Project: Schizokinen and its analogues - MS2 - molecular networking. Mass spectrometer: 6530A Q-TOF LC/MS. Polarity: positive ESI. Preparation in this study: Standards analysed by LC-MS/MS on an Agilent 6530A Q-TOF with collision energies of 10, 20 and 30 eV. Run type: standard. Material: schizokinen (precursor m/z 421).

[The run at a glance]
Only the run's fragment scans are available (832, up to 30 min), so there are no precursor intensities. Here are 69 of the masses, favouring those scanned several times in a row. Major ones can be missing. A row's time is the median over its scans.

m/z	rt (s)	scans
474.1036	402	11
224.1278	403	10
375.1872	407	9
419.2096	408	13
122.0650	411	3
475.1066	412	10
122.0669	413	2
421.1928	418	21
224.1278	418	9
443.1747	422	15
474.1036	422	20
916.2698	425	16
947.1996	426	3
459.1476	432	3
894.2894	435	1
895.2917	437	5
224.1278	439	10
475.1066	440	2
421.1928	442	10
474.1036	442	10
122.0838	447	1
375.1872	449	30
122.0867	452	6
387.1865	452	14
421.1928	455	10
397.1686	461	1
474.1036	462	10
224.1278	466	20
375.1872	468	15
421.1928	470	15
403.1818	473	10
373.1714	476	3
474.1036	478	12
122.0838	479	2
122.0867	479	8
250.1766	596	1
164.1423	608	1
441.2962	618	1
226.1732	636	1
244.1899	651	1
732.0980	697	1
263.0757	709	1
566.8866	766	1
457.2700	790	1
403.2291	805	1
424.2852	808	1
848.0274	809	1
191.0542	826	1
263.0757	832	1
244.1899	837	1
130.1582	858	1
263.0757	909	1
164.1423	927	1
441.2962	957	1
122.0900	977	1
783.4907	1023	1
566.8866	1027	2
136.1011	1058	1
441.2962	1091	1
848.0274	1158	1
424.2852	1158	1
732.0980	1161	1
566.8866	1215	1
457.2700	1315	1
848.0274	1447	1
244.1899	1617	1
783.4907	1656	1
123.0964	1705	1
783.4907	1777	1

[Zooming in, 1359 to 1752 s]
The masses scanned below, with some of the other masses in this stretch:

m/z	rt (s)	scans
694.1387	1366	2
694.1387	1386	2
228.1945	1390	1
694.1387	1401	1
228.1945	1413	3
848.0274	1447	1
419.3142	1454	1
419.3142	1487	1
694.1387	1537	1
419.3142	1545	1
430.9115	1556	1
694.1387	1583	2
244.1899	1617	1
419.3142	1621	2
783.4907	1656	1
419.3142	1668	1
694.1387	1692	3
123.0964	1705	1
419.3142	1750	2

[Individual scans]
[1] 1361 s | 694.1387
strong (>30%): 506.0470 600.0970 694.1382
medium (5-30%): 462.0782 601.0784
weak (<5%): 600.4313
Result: Candidate ion formulas, none certain: C33H28NO16+, score 0.67. Assuming C33H28NO16+: peaks explained: 601.0784 C27H21O16+, 600.0970 C27H22NO15+, 462.0782 C24H16NO9+.

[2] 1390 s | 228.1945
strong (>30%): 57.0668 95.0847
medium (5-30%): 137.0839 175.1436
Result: Ion formula probably C13H26NO2+. (p = 0.51).
Peak assignments:
95.0847 = C7H11+

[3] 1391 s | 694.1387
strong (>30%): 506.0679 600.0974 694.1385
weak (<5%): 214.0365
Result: Ion formula probably C36H31N3O6P3+. A better scan would help confirm this. (p = 0.69).
Chance of each structure for C36H30N3O6P3 [M+H]+:
c1ccc(OP2(Oc3ccccc3)=NP(Oc3ccccc3)(Oc3ccccc3)=NP(Oc3ccccc3)(Oc3ccccc3)=N2)cc1 29%
something else 71%
Peak assignments:
694.1385 = C36H31N3O6P3+ precursor
600.0974 = C30H25N3O5P3+ (C6H6O lost)
214.0365 = C7H9N3O3P+

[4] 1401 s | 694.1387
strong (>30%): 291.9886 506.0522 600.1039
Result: Ion C36H31N3O6P3+, likely [M+H]+ of C36H30N3O6P3; structure open. (p = 0.70).
Chance of each structure for C36H30N3O6P3 [M+H]+:
c1ccc(OP2(Oc3ccccc3)=NP(Oc3ccccc3)(Oc3ccccc3)=NP(Oc3ccccc3)(Oc3ccccc3)=N2)cc1 47%
something else 53%
Peak assignments:
600.1039 = C35H25NO3P3+ (CH6N2O3 lost)

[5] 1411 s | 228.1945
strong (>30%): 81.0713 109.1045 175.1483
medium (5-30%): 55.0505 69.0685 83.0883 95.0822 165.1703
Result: Ion formula probably C13H26NO2+. A better scan would help confirm this. Some main peaks are unassigned, so the spectrum may be mixed.

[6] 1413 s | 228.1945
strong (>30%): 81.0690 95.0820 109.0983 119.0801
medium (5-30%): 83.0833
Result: Ion formula probably C13H26NO2+. A better scan would help confirm this. Some main peaks are unassigned, so the spectrum may be mixed.

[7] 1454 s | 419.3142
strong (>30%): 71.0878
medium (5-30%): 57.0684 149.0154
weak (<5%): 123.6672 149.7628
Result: Ion formula probably C26H43O4+. Some main peaks are unassigned, so the spectrum may be mixed.

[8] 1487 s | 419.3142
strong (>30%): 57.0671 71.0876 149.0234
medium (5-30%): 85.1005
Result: Ion formula C26H43O4+; adduct and structure open. A better scan would help confirm this. Some main peaks are unassigned, so the spectrum may be mixed.

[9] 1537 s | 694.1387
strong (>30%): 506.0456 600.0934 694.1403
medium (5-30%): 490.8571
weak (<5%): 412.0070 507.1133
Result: Candidate ion formulas, none certain: C33H28NO16+, score 0.65.

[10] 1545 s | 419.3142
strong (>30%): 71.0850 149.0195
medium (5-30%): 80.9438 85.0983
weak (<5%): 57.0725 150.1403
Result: Ion formula probably C26H43O4+. This spectrum alone may not be enough to confirm it. Some main peaks are unassigned, so the spectrum may be mixed.

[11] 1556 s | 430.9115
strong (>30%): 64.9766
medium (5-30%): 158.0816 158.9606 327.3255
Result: Reads as salt cluster ion. (p = 0.65)

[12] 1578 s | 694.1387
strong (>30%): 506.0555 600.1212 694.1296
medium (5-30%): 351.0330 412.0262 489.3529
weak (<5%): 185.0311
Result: Candidate ion formulas, none certain: C33H28NO16+, score 0.72. Assuming C33H28NO16+: fragment formulas: 506.0555 C21H16NO14+, 412.0262 C19H10NO10+, 351.0330 C15H11O10+.

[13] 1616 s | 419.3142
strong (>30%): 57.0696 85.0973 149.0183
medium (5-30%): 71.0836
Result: Ion formula C26H43O4+; adduct and structure open. A better scan would help confirm this. Some main peaks are unassigned, so the spectrum may be mixed.

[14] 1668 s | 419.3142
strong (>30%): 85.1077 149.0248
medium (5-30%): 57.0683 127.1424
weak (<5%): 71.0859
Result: Ion C26H43O4+, likely [M+H]+ of C26H42O4; structure open.

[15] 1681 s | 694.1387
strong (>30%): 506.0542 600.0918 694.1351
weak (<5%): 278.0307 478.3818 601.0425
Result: Ion formula probably C36H31N3O6P3+. A better scan would help confirm this.

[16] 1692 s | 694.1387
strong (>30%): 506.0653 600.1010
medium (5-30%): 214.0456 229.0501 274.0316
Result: Tentatively c1ccc(OP2(Oc3ccccc3)=NP(Oc3ccccc3)(Oc3ccccc3)=NP(Oc3ccccc3)(Oc3ccccc3)=N2)cc1 (C36H30N3O6P3, [M+H]+). A better scan would help confirm this. (p = 0.54).
Chance of each structure for C36H30N3O6P3 [M+H]+:
c1ccc(OP2(Oc3ccccc3)=NP(Oc3ccccc3)(Oc3ccccc3)=NP(Oc3ccccc3)(Oc3ccccc3)=N2)cc1 54%
something else 46%
Peak assignments:
600.1010 = C35H25NO3P3+ (CH6N2O3 lost)

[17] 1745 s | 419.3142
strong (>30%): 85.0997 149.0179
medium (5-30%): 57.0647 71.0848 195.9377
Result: Ion formula probably C26H43O4+. Some main peaks are unassigned, so the spectrum may be mixed.

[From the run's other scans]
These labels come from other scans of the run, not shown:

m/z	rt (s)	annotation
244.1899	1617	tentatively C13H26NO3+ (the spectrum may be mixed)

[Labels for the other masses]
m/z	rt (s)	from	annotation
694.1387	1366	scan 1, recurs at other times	unlabelled (perhaps background, or a peak's tail)
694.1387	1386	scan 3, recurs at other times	tentatively C36H31N3O6P3+ (perhaps background, or a peak's tail)
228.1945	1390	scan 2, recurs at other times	tentatively C13H26NO2+ (perhaps background, or a peak's tail)
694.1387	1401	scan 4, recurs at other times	probably C36H30N3O6P3 [M+H]+ (perhaps background, or a peak's tail)
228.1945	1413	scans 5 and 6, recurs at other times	tentatively C13H26NO2+ (the spectrum may be mixed) (perhaps background, or a peak's tail)
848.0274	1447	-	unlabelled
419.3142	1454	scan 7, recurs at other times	tentatively C26H43O4+ (the spectrum may be mixed) (perhaps background, or a peak's tail)
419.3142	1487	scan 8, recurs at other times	probably C26H43O4+ (the spectrum may be mixed) (perhaps background, or a peak's tail)
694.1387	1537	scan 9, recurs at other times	unlabelled (perhaps background, or a peak's tail)
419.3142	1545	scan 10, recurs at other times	tentatively C26H43O4+ (the spectrum may be mixed) (perhaps background, or a peak's tail)
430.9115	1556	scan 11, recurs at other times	probably a salt cluster ion (perhaps background, or a peak's tail)
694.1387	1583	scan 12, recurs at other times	unlabelled (perhaps background, or a peak's tail)
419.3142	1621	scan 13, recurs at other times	probably C26H43O4+ (the spectrum may be mixed) (perhaps background, or a peak's tail)
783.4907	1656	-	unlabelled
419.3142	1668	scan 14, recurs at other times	probably C26H42O4 [M+H]+ (perhaps background, or a peak's tail)
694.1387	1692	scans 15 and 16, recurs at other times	tentatively c1ccc(OP2(Oc3ccccc3)=NP(Oc3ccccc3)(Oc3ccccc3)=NP(Oc3ccccc3)(Oc3ccccc3)=N2)cc1, C36H30N3O6P3 [M+H]+, usually a lab contaminant (perhaps background, or a peak's tail)
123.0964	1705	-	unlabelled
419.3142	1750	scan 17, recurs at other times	tentatively C26H43O4+ (the spectrum may be mixed) (perhaps background, or a peak's tail)